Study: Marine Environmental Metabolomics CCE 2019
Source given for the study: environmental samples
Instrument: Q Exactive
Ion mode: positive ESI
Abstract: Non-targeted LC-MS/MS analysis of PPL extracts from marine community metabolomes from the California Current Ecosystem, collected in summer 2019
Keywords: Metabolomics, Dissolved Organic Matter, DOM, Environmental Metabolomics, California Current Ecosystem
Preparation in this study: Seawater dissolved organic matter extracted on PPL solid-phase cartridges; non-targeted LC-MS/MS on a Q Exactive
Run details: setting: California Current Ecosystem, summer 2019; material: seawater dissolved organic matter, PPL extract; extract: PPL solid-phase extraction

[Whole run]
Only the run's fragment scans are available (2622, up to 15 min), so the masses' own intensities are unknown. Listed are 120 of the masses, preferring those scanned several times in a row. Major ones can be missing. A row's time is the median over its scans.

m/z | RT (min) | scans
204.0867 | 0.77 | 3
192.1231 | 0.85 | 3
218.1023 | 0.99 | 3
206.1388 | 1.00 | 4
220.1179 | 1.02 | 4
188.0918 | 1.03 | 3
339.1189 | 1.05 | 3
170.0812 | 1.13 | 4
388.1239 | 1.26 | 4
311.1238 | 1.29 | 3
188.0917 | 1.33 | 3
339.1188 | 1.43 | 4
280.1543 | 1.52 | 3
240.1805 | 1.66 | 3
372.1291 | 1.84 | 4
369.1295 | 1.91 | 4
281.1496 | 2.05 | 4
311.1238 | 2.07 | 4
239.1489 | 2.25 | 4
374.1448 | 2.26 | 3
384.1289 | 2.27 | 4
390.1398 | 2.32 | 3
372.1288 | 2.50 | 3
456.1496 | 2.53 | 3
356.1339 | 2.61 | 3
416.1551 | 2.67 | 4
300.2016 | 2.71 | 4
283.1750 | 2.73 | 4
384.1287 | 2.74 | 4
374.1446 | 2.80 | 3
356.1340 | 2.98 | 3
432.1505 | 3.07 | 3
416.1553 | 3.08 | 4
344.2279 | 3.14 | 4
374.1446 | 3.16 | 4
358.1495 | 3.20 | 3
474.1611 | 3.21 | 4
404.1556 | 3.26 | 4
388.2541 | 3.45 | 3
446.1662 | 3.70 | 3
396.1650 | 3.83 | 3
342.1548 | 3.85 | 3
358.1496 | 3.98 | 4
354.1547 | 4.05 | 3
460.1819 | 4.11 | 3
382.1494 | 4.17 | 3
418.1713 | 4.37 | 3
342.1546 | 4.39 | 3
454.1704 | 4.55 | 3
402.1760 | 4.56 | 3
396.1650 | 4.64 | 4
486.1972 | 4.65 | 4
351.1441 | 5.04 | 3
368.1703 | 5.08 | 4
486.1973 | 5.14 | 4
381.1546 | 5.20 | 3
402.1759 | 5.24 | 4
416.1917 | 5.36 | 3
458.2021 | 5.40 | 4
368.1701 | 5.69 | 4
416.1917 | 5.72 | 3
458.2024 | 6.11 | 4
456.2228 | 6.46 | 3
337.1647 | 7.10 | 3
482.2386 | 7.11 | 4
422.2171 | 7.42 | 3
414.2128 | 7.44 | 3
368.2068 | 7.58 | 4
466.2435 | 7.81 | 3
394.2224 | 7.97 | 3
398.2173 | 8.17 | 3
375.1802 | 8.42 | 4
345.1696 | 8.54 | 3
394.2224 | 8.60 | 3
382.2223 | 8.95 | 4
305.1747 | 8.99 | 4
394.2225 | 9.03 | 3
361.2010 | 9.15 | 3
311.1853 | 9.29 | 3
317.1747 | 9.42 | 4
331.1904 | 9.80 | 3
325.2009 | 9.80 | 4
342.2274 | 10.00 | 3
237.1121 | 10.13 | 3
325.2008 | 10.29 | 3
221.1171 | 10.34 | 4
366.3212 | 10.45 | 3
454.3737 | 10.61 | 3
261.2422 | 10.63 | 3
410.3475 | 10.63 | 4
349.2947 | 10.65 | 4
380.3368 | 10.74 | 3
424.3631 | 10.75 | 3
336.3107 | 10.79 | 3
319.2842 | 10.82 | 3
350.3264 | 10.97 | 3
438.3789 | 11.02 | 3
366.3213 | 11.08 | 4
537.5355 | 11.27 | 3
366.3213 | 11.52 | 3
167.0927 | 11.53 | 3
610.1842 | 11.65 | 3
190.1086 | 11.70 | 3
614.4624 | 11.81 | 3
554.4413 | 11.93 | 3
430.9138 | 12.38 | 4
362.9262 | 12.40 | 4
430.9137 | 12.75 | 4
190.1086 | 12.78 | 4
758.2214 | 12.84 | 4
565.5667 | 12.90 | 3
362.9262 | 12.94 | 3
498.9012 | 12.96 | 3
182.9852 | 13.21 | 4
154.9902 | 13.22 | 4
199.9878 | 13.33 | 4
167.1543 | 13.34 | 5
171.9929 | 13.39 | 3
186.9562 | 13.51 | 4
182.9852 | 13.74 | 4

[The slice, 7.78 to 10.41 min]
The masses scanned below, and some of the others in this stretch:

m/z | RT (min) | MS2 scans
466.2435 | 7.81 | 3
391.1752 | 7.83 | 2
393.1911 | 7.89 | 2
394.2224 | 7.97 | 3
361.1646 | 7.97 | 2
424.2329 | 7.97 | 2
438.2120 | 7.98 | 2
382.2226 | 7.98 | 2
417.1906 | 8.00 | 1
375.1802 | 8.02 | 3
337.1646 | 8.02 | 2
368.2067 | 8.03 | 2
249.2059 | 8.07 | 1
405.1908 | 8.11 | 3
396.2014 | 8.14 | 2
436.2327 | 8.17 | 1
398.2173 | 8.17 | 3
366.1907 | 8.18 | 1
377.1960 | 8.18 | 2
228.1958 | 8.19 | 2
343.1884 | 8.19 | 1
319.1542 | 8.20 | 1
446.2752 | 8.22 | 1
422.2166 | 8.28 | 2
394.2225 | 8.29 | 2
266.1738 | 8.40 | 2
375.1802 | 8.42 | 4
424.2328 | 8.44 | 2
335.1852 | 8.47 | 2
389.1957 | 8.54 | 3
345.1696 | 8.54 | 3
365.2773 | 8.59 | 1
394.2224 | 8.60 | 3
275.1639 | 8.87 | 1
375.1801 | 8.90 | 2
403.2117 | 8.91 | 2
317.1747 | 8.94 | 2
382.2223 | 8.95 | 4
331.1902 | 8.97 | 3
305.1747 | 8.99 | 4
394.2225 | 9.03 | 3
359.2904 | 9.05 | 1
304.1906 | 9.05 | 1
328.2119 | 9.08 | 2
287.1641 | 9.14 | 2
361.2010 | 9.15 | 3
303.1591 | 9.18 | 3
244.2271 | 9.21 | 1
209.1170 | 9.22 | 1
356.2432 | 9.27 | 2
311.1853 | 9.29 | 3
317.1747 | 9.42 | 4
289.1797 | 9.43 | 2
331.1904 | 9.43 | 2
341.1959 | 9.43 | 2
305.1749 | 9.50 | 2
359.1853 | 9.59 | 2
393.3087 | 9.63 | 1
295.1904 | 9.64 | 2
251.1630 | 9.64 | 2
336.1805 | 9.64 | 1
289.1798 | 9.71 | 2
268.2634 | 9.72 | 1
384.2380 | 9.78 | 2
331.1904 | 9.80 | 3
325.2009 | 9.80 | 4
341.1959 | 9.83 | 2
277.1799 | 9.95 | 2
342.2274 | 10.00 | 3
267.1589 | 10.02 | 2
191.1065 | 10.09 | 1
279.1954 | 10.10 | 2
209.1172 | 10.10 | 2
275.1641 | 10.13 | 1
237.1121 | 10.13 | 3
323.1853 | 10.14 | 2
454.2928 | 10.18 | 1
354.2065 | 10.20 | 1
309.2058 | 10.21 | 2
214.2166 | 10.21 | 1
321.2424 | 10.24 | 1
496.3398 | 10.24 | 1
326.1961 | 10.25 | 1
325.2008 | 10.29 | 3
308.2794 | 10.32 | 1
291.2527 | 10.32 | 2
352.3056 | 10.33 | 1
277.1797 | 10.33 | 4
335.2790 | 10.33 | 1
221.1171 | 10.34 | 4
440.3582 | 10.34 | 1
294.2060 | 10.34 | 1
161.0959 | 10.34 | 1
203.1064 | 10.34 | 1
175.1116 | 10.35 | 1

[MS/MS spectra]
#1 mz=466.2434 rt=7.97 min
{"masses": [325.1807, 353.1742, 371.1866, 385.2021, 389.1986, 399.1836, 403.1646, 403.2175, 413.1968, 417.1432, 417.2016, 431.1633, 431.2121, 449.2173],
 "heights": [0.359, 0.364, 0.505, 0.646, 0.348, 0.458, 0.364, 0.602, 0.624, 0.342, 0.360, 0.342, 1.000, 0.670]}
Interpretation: Composition C24H36NO8+; not identified further.

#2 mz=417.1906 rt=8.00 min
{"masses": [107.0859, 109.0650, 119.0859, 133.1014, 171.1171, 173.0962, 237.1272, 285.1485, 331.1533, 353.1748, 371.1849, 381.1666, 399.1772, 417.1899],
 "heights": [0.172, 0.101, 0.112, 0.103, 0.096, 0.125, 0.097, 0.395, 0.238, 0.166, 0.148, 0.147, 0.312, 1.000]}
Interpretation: Composition C23H29O7+; not identified further.
Annotated peaks:
- 417.1899 C23H29O7+ precursor
- 173.0962 C12H13O+
- 171.1171 C13H15+
- 133.1014 C10H13+
- 119.0859 C9H11+
- 109.0650 C7H9O+
- 107.0859 C8H11+

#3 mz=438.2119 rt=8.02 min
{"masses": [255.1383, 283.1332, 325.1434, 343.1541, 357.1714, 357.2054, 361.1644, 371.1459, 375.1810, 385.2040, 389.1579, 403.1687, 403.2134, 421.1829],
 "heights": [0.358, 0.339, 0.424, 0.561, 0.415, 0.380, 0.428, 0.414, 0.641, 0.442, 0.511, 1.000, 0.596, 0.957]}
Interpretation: Ion C22H32NO8+, likely [M+NH4]+ of C22H28O8; structure open.

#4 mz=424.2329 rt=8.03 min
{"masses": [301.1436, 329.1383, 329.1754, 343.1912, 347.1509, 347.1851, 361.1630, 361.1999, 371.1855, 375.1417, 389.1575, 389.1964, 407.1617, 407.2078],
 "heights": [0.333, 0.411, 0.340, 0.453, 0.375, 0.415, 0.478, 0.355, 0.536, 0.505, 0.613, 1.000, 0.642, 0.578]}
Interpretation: Ion C22H34NO7+, likely [M+NH4]+ of C22H30O7; structure open.

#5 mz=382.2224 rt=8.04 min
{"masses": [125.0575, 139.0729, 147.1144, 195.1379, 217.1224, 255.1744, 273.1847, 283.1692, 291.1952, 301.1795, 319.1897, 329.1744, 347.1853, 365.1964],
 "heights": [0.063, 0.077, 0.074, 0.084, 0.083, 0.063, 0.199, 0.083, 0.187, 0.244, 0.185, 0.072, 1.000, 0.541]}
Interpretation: Ion C20H32NO6+, likely [M+NH4]+ of C20H28O6; structure open.

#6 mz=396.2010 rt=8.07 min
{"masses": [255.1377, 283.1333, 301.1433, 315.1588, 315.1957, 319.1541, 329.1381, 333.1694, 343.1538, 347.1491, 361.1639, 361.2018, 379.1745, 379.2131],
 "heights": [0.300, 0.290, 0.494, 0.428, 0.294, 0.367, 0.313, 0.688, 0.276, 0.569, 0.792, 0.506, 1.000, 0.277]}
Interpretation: Ion C20H30NO7+, likely [M+NH4]+ of C20H26O7; structure open.

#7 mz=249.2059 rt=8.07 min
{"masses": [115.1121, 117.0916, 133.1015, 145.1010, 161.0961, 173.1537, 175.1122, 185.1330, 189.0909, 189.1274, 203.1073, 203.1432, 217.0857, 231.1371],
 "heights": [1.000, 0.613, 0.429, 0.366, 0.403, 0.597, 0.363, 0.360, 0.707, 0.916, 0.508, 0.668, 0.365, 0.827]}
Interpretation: Ion formula probably C13H29O4+. This scan alone may not settle the call. Some main peaks are unassigned, so the spectrum may be mixed.

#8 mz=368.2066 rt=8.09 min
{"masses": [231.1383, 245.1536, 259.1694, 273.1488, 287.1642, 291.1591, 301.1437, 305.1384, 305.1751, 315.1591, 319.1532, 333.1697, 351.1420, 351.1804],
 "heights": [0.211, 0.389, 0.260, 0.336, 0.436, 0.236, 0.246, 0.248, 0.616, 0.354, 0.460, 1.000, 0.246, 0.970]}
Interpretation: Ion C19H30NO6+, likely [M+NH4]+ of C19H26O6; structure open.

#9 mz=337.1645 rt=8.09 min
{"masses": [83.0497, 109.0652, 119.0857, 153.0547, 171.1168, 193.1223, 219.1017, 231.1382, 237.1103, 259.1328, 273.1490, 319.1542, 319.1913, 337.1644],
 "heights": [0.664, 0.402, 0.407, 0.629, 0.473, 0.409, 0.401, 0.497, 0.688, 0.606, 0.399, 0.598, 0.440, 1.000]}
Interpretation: Ion C18H25O6+, likely [M+H]+ of C18H24O6; structure open.
Annotated peaks:
- 337.1644 C18H25O6+ precursor
- 319.1542 C18H23O5+ (H2O lost)
- 273.1490 C17H21O3+ (CH2O2 + H2O lost)
- 231.1382 C15H19O2+
- 219.1017 C13H15O3+
- 193.1223 C12H17O2+
- 171.1168 C13H15+
- 153.0547 C8H9O3+
- 119.0857 C9H11+
- 109.0652 C7H9O+
- 83.0497 C5H7O+

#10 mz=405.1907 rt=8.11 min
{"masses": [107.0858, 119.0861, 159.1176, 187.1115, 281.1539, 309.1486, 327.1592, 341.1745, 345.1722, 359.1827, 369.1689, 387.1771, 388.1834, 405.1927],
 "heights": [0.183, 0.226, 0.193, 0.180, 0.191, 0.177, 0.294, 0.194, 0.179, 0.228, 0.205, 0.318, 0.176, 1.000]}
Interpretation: Ion C22H29O7+, likely [M+H]+ of C22H28O7; structure open.
Annotated peaks:
- 405.1927 C22H29O7+ precursor
- 281.1539 C19H21O2+
- 187.1115 C13H15O+
- 159.1176 C12H15+
- 119.0861 C9H11+
- 107.0858 C8H11+

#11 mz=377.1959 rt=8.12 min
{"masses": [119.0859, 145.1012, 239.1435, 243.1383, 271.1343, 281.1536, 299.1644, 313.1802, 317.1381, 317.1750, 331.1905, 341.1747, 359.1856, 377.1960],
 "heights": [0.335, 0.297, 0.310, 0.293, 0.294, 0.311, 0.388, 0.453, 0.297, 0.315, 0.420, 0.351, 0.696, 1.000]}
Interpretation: Ion C21H29O6+, likely [M+H]+ of C21H28O6; structure open.
Annotated peaks:
- 377.1960 C21H29O6+ precursor
- 359.1856 C21H27O5+ (H2O lost)
- 317.1750 C19H25O4+ (C2H4O2 lost)
- 313.1802 C20H25O3+ (CH2O2 + H2O lost)
- 299.1644 C19H23O3+ (C2H6O3 lost)
- 271.1343 C17H19O3+
- 243.1383 C16H19O2+
- 239.1435 C17H19O+
- 145.1012 C11H13+
- 119.0859 C9H11+

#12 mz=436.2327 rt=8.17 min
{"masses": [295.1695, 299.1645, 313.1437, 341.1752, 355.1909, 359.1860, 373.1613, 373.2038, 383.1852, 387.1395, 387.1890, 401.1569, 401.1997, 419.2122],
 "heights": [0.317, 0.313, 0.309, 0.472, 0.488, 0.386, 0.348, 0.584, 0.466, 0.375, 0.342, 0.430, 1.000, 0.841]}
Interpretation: Ion C23H34NO7+, likely [M+NH4]+ of C23H30O7; structure open.

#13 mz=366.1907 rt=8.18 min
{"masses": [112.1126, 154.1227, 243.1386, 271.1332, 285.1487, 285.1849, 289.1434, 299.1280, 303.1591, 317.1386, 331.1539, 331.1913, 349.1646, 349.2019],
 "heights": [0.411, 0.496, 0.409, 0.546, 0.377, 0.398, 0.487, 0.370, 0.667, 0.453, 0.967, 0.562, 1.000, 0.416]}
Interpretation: Composition C19H28NO6+; not identified further.
Annotated peaks:
- 317.1386 C18H21O5+
- 299.1280 C18H19O4+
- 285.1487 C18H21O3+
- 271.1332 C17H19O3+
- 243.1386 C16H19O2+
- 154.1227 C9H16NO+

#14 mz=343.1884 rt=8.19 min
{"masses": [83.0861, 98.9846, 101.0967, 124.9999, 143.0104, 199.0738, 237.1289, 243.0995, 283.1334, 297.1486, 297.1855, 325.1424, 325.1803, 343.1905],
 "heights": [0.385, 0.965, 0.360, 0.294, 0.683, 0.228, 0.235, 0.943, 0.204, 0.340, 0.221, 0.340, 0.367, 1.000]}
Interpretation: [M+H]+ of C14H31O7P; a weak lead is bis(2-butoxyethyl) 2-hydroxyethyl phosphate, CCCCOCCOP(=O)(OCCO)OCCOCCCC or something close to it.
Annotated peaks:
- 343.1905 C14H32O7P+ precursor
- 243.0995 C8H20O6P+
- 199.0738 C6H16O5P+
- 143.0104 C2H8O5P+
- 124.9999 C2H6O4P+
- 101.0967 C6H13O+
- 98.9846 H4O4P+
- 83.0861 C6H11+
Candidates for C14H31O7P [M+H]+, with the chance of each:
- 23% bis(2-butoxyethyl) 2-hydroxyethyl phosphate, CCCCOCCOP(=O)(OCCO)OCCOCCCC
- 77% not listed

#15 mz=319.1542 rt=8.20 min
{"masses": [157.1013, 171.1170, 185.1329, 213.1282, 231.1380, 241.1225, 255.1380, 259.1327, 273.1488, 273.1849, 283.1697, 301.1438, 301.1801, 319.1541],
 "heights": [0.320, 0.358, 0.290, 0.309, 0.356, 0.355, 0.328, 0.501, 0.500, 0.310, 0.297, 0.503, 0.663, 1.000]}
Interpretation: Composition C18H23O5+; not identified further.
Annotated peaks:
- 319.1541 C18H23O5+ precursor
- 301.1438 C18H21O4+ (H2O lost)
- 273.1488 C17H21O3+ (CH2O2 lost)
- 255.1380 C17H19O2+ (CH2O2 + H2O lost)
- 241.1225 C16H17O2+ (C2H6O3 lost)
- 231.1380 C15H19O2+ (C3H4O3 lost)
- 213.1282 C15H17O+
- 185.1329 C14H17+
- 171.1170 C13H15+
- 157.1013 C12H13+

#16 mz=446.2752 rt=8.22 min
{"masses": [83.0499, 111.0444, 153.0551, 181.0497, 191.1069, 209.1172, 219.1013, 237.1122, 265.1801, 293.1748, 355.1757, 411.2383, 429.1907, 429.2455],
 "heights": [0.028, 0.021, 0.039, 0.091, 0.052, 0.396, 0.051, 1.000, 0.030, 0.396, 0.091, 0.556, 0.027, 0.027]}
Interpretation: Ion C22H40NO8+, likely [M+NH4]+ of C22H36O8; structure open.
Annotated peaks:
- 411.2383 C22H35O7+ (H2O + NH3 lost)
- 237.1122 C13H17O4+
- 209.1172 C12H17O3+
- 191.1069 C12H15O2+
- 181.0497 C9H9O4+

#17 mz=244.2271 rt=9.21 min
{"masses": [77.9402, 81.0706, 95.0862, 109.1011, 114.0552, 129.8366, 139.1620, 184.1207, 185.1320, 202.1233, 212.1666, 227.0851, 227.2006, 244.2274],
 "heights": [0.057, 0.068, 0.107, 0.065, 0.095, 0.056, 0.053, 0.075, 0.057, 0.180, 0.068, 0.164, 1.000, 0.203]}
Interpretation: Composition C14H30NO2+; not identified further. This scan alone may not settle the call.
Annotated peaks:
- 244.2274 C14H30NO2+ precursor
- 227.2006 C14H27O2+ (NH3 lost)
- 109.1011 C8H13+
- 95.0862 C7H11+
- 81.0706 C6H9+

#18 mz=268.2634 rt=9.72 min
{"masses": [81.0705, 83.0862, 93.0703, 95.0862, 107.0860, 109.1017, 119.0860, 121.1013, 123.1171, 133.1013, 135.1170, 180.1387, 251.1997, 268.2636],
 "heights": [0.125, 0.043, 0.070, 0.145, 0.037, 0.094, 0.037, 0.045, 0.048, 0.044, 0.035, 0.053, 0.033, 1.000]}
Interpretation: Composition C17H34NO+; not identified further.
Annotated peaks:
- 268.2636 C17H34NO+ precursor
- 135.1170 C10H15+
- 133.1013 C10H13+
- 123.1171 C9H15+
- 121.1013 C9H13+
- 119.0860 C9H11+
- 109.1017 C8H13+
- 107.0860 C8H11+
- 95.0862 C7H11+
- 93.0703 C7H9+
- 83.0862 C6H11+
- 81.0705 C6H9+

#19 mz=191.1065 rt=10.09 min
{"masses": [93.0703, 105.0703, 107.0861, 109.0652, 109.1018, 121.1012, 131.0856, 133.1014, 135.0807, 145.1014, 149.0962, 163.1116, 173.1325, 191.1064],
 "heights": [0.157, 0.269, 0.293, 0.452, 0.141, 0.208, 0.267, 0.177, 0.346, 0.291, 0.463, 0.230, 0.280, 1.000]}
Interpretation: Composition C12H15O2+; not identified further.
Annotated peaks:
- 191.1064 C12H15O2+ precursor
- 163.1116 C11H15O+ (CO lost)
- 149.0962 C10H13O+ (C2H2O lost)
- 145.1014 C11H13+ (CH2O2 lost)
- 135.0807 C9H11O+ (C3H4O lost)
- 133.1014 C10H13+ (C2H2O2 lost)
- 131.0856 C10H11+ (C2H4O2 lost)
- 121.1012 C9H13+ (C3H2O2 lost)
- 109.1018 C8H13+ (C4H2O2 lost)
- 109.0652 C7H9O+ (C5H6O lost)
- 107.0861 C8H11+ (C4H4O2 lost)
- 105.0703 C8H9+ (C4H6O2 lost)
- 93.0703 C7H9+ (C5H6O2 lost)

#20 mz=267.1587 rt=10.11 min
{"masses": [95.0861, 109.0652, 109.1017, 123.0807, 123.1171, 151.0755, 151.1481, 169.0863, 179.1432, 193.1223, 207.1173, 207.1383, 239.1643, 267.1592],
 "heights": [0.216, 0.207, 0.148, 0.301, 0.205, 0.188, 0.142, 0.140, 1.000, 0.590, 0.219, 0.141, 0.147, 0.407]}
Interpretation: Composition C15H23O4+; not identified further.
Annotated peaks:
- 267.1592 C15H23O4+ precursor
- 239.1643 C14H23O3+ (CO lost)
- 207.1383 C13H19O2+ (C2H4O2 lost)
- 193.1223 C12H17O2+ (C3H6O2 lost)
- 179.1432 C12H19O+ (C3H4O3 lost)
- 169.0863 C9H13O3+ (C6H10O lost)
- 151.1481 C11H19+
- 151.0755 C9H11O2+
- 123.1171 C9H15+
- 123.0807 C8H11O+
- 109.1017 C8H13+
- 109.0652 C7H9O+
- 95.0861 C7H11+

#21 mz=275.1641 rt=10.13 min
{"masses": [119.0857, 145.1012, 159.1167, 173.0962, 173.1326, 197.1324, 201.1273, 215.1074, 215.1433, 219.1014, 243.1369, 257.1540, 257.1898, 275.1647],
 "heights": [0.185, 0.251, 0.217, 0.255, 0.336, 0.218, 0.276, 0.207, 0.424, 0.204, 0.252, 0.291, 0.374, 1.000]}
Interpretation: Composition C17H23O3+; not identified further.
Annotated peaks:
- 275.1647 C17H23O3+ precursor
- 257.1540 C17H21O2+ (H2O lost)
- 219.1014 C13H15O3+ (C4H8 lost)
- 215.1433 C15H19O+ (C2H4O2 lost)
- 215.1074 C14H15O2+ (C3H8O lost)
- 201.1273 C14H17O+ (C3H6O2 lost)
- 197.1324 C15H17+ (C2H6O3 lost)
- 173.1326 C13H17+
- 173.0962 C12H13O+
- 159.1167 C12H15+
- 145.1012 C11H13+
- 119.0857 C9H11+

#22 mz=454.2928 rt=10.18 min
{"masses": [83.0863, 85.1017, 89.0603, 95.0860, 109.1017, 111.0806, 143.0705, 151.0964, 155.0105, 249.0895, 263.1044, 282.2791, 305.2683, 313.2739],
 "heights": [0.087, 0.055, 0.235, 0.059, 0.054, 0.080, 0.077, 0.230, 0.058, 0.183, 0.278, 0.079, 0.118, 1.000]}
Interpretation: Level 3: LPE 16:0 | C21H44NO7P | [M+H]+.
Annotated peaks:
- 249.0895 C10H18O5P+
- 155.0105 C3H8O5P+
- 151.0964 C6H15O4+
- 143.0705 C7H11O3+
- 111.0806 C7H11O+
- 109.1017 C8H13+
- 95.0860 C7H11+
- 89.0603 C4H9O2+
- 85.1017 C6H13+
- 83.0863 C6H11+

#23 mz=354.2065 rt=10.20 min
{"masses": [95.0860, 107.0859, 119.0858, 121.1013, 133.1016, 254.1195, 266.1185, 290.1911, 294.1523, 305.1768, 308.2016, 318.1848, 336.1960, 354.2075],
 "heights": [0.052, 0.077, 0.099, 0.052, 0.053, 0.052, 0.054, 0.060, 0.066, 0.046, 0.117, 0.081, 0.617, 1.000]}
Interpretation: Composition C22H28NO3+; not identified further.
Annotated peaks:
- 354.2075 C22H28NO3+ precursor
- 336.1960 C22H26NO2+ (H2O lost)
- 308.2016 C21H26NO+ (CH2O2 lost)
- 290.1911 C21H24N+ (CH2O2 + H2O lost)
- 266.1185 C17H16NO2+ (C5H12O lost)
- 133.1016 C10H13+
- 121.1013 C9H13+
- 119.0858 C9H11+
- 107.0859 C8H11+
- 95.0860 C7H11+

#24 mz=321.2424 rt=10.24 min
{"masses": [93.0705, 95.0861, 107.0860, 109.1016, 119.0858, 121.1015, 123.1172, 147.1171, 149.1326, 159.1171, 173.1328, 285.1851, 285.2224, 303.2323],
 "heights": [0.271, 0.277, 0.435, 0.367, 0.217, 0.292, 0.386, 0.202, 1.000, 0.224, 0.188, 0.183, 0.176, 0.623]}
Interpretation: Ion C20H33O3+, likely [M+H]+ of C20H32O3; structure open.
Annotated peaks:
- 303.2323 C20H31O2+ (H2O lost)
- 285.2224 C20H29O+ (2 H2O lost)
- 173.1328 C13H17+
- 159.1171 C12H15+
- 149.1326 C11H17+
- 147.1171 C11H15+
- 123.1172 C9H15+
- 121.1015 C9H13+
- 119.0858 C9H11+
- 109.1016 C8H13+
- 107.0860 C8H11+
- 95.0861 C7H11+
- 93.0705 C7H9+

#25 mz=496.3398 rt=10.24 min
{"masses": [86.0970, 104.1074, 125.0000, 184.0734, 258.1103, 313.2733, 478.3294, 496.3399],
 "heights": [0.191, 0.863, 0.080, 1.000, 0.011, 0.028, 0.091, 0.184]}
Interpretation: Lipid: LPC 16:0 (C24H50NO7P, [M+H]+).
Annotated peaks:
- 496.3399 C24H51NO7P+ precursor
- 184.0734 C5H15NO4P+
- 125.0000 C2H6O4P+
- 104.1074 C5H14NO+
- 86.0970 C5H12N+

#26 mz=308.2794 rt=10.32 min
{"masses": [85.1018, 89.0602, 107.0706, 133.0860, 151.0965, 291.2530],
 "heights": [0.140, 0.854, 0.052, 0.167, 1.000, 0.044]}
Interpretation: [M+NH4]+ of C16H34O4; a weak lead is 2-[2-(2-decoxyethoxy)ethoxy]ethanol, CCCCCCCCCCOCCOCCOCCO or something close to it.
Annotated peaks:
- 151.0965 C6H15O4+
- 107.0706 C4H11O3+
- 85.1018 C6H13+

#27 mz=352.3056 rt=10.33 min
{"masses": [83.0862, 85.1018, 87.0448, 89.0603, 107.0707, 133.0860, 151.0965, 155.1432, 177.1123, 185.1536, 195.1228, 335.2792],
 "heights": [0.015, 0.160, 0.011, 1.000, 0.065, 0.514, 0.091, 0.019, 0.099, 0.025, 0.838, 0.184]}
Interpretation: Ion C18H42NO5+, likely [M+NH4]+ of C18H38O5; structure open.
Annotated peaks:
- 195.1228 C8H19O5+
- 151.0965 C6H15O4+
- 107.0707 C4H11O3+
- 85.1018 C6H13+
Candidates for C18H38O5 [M+NH4]+, with the chance of each:
- 37% 2-[2-[2-(2-decoxyethoxy)ethoxy]ethoxy]ethanol, CCCCCCCCCCOCCOCCOCCOCCO
- 5% 2-[2-[2-[2-(8-methylnonoxy)ethoxy]ethoxy]ethoxy]ethanol, CC(C)CCCCCCCOCCOCCOCCOCCO
- 58% not listed

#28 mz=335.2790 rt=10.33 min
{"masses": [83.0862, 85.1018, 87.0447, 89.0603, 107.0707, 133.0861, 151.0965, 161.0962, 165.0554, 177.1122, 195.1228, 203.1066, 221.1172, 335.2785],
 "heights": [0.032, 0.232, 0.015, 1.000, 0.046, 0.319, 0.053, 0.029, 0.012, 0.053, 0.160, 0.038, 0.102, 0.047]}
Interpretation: Elutes with scan 27, and together they fit one molecule, C18H38O5, as [M+NH4]+ there and [M+H]+ here. So this ion is probably C18H39O5+.
Annotated peaks:
- 335.2785 C18H39O5+ precursor
- 195.1228 C8H19O5+
- 151.0965 C6H15O4+
- 107.0707 C4H11O3+
- 85.1018 C6H13+

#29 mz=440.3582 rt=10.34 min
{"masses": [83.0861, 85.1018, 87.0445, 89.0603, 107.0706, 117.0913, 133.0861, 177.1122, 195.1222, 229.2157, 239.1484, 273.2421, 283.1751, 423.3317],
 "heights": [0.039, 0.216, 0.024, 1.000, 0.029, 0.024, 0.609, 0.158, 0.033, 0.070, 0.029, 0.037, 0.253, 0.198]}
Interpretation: Ion C22H50NO7+, likely [M+NH4]+ of C22H46O7; structure open. Class: Organooxygen compounds.
Annotated peaks:
- 177.1122 C8H17O4+
- 133.0861 C6H13O3+
- 89.0603 C4H9O2+
- 85.1018 C6H13+
Candidates for C22H46O7 [M+NH4]+, with the chance of each:
- 45% CCCCCCCCCCOCCOCCOCCOCCOCCOCCO
- 6% CC(C)CCCCCCCOCCOCCOCCOCCOCCOCCO
- 49% not listed

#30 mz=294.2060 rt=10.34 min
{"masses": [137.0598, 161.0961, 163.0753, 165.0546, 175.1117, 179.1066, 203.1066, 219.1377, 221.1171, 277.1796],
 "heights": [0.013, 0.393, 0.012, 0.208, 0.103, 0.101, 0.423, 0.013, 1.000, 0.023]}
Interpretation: Composition C17H28NO3+; not identified further.
Annotated peaks:
- 221.1171 C13H17O3+ (C4H11N lost)
- 179.1066 C11H15O2+
- 175.1117 C12H15O+
- 165.0546 C9H9O3+
- 161.0961 C11H13O+

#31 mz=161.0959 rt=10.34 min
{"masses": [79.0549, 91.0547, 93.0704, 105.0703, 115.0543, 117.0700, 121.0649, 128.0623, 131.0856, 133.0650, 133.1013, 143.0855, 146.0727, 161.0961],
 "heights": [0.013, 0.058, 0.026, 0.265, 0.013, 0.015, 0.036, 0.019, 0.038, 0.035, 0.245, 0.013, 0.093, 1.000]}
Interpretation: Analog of 4-Phenyl-3-buten-2-one (CC(=O)C=Cc1ccccc1); mass difference +14.0157, +CH2. That gives C11H12O ([M+H]+). Probably one more CH2 (methylated form or homolog); the site is not known. Treat the relationship as a lead only.
Annotated peaks:
- 161.0961 C11H13O+ precursor
- 146.0727 C10H10O+•
- 143.0855 C11H11+ (H2O lost)
- 133.1013 C10H13+ (CO lost)
- 131.0856 C10H11+ (CH2O lost)
- 121.0649 C8H9O+ (C3H4 lost)
- 117.0700 C9H9+ (C2H4O lost)
- 115.0543 C9H7+ (C2H6O lost)
- 105.0703 C8H9+ (C3H4O lost)
- 93.0704 C7H9+ (C4H4O lost)
- 91.0547 C7H7+ (C4H6O lost)
- 79.0549 C6H7+ (C5H6O lost)

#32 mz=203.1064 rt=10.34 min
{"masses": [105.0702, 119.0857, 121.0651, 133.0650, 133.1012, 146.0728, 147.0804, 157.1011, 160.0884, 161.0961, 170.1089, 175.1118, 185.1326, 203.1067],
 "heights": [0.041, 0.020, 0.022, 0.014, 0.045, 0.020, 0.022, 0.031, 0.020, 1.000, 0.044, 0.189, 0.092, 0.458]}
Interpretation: Composition C13H15O2+; not identified further.
Annotated peaks:
- 203.1067 C13H15O2+ precursor
- 175.1118 C12H15O+ (CO lost)
- 161.0961 C11H13O+ (C2H2O lost)
- 133.1012 C10H13+ (C3H2O2 lost)
- 105.0702 C8H9+ (C5H6O2 lost)

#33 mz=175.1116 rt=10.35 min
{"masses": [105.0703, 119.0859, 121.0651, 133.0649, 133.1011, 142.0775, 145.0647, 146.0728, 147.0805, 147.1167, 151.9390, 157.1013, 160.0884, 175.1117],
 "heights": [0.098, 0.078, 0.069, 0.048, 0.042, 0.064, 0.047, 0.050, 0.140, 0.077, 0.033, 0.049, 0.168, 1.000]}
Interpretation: Composition C12H15O+; not identified further.
Annotated peaks:
- 175.1117 C12H15O+ precursor
- 160.0884 C11H12O+•
- 157.1013 C12H13+ (H2O lost)
- 147.1167 C11H15+ (CO lost)
- 147.0805 C10H11O+ (C2H4 lost)
- 146.0728 C10H10O+•
- 145.0647 C10H9O+ (C2H6 lost)
- 142.0775 C11H10+•
- 133.1011 C10H13+ (C2H2O lost)
- 133.0649 C9H9O+ (C3H6 lost)
- 121.0651 C8H9O+ (C4H6 lost)
- 119.0859 C9H11+ (C3H4O lost)
- 105.0703 C8H9+ (C4H6O lost)

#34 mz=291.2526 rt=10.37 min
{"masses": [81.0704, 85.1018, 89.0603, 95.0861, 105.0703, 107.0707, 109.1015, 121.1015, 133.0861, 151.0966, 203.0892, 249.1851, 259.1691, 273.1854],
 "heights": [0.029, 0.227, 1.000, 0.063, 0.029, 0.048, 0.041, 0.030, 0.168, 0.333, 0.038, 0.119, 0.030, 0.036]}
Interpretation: Appears at about the same time as scan 26, and together they fit one molecule, C16H34O4, as [M+NH4]+ there and [M+H]+ here. So this ion is probably C16H35O4+.
Annotated peaks:
- 151.0966 C6H15O4+
- 109.1015 C8H13+
- 107.0707 C4H11O3+
- 95.0861 C7H11+
- 85.1018 C6H13+

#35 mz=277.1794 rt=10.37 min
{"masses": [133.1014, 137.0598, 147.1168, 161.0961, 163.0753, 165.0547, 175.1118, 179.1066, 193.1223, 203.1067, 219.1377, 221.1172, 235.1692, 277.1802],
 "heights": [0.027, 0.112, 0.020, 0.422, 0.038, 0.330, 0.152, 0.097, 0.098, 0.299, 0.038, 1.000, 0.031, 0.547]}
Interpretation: Composition C17H25O3+; not identified further.
Annotated peaks:
- 277.1802 C17H25O3+ precursor
- 221.1172 C13H17O3+ (C4H8 lost)
- 203.1067 C13H15O2+ (C4H10O lost)
- 193.1223 C12H17O2+ (C5H8O lost)
- 179.1066 C11H15O2+ (C6H10O lost)
- 175.1118 C12H15O+
- 165.0547 C9H9O3+
- 161.0961 C11H13O+
- 137.0598 C8H9O2+
Candidates for C17H24O3 [M+H]+, with the chance of each:
- 10% CC(C)(C)C1=CC(=CC(=O)CO)C=C(C(C)(C)C)C1=O
- 90% not listed

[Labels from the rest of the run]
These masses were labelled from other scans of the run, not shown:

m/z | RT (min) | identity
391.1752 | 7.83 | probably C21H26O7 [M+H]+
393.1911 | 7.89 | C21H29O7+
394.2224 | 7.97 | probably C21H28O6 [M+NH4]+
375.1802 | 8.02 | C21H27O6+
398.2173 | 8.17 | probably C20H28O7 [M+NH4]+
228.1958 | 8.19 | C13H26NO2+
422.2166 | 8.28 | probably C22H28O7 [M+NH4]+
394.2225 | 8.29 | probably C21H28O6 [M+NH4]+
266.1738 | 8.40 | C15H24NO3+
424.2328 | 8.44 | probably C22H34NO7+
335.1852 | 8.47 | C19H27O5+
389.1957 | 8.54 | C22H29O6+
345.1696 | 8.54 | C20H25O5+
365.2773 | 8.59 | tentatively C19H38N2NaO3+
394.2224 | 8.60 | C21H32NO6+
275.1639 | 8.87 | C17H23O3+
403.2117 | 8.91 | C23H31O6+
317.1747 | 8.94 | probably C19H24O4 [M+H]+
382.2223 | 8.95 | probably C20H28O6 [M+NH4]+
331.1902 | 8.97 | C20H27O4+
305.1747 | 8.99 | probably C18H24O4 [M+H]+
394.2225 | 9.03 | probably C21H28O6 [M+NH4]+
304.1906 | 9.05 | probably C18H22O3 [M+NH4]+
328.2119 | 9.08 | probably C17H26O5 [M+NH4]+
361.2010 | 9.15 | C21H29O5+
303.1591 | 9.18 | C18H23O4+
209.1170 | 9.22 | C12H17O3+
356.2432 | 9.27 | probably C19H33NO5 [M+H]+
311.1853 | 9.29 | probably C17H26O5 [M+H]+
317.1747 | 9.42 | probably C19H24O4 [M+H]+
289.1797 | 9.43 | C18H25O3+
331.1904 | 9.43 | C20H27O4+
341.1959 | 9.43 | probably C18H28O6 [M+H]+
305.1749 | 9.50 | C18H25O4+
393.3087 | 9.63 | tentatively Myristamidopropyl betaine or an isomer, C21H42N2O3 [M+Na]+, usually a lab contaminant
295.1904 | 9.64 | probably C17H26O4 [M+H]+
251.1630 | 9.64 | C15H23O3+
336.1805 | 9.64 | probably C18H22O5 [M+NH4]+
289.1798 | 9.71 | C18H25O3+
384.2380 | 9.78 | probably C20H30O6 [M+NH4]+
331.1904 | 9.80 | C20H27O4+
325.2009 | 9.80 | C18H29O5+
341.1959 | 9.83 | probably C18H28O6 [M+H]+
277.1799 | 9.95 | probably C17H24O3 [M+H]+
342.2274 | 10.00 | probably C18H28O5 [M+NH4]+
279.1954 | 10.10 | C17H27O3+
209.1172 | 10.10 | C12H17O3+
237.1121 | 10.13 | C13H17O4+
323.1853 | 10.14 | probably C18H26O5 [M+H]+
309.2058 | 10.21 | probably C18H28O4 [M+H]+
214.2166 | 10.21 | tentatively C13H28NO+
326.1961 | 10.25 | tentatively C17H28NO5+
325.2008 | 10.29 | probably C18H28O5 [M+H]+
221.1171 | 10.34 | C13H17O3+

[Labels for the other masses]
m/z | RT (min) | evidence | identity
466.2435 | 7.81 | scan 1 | probably C24H36NO8+
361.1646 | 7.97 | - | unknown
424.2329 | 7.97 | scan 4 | probably C22H30O7 [M+NH4]+
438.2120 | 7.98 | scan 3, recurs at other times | probably C22H28O8 [M+NH4]+ (perhaps background, or a peak's tail)
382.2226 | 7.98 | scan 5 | probably C20H28O6 [M+NH4]+
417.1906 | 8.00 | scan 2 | C23H29O7+
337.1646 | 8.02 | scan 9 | probably C18H24O6 [M+H]+
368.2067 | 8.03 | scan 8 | probably C19H26O6 [M+NH4]+
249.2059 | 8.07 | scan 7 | tentatively C13H29O4+ (the spectrum may be mixed)
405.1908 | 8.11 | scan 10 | probably C22H28O7 [M+H]+
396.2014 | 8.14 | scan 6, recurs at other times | probably C20H26O7 [M+NH4]+ (perhaps background, or a peak's tail)
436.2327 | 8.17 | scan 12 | probably C23H30O7 [M+NH4]+
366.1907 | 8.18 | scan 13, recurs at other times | C19H28NO6+ (perhaps background, or a peak's tail)
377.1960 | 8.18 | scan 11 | probably C21H28O6 [M+H]+
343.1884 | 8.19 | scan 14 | tentatively bis(2-butoxyethyl) 2-hydroxyethyl phosphate or an isomer, C14H31O7P [M+H]+, usually a lab contaminant
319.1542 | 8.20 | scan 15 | C18H23O5+
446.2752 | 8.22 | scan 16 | probably C22H36O8 [M+NH4]+
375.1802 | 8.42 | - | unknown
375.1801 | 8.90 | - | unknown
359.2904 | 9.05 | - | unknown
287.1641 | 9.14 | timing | probably [M+H]+ of the molecule that gives 304.1906 (C18H22O3)
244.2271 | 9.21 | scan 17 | probably C14H30NO2+
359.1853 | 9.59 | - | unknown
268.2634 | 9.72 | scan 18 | C17H34NO+
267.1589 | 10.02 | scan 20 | C15H23O4+
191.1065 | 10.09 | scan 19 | C12H15O2+
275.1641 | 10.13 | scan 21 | C17H23O3+
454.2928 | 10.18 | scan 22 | LPE 16:0, C21H44NO7P [M+H]+
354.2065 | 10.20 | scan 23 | C22H28NO3+
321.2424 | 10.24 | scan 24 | probably C20H32O3 [M+H]+
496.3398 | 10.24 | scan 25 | LPC 16:0, C24H50NO7P [M+H]+
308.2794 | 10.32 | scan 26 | tentatively 2-[2-(2-decoxyethoxy)ethoxy]ethanol or an isomer, C16H34O4 [M+NH4]+, usually a lab contaminant
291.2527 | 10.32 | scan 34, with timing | probably [M+H]+ of the molecule that gives 308.2794 (tentatively 2-[2-(2-decoxyethoxy)ethoxy]ethanol or an isomer), usually a lab contaminant
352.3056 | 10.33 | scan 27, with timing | probably [M+NH4]+ of the molecule that gives 335.2790 (C18H38O5)
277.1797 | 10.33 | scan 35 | C17H25O3+
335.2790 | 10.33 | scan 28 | probably C18H38O5 [M+H]+
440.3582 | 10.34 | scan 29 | probably C22H46O7 [M+NH4]+
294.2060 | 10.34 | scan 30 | C17H28NO3+
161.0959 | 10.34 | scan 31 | probably C11H12O [M+H]+
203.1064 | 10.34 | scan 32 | C13H15O2+
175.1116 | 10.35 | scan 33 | C12H15O+

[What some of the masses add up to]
- At 9.05 min, 2 masses probably come from one molecule, C18H22O3: 304.1906 [M+NH4]+ and 287.1641 [M+H]+.
- At 10.32 min, 2 masses probably come from one molecule, tentatively 2-[2-(2-decoxyethoxy)ethoxy]ethanol or an isomer (C16H34O4), usually a lab contaminant: 308.2794 [M+NH4]+ and 291.2527 [M+H]+.
- At 10.33 min, 2 masses probably come from one molecule, C18H38O5: 335.2790 [M+H]+ and 352.3056 [M+NH4]+.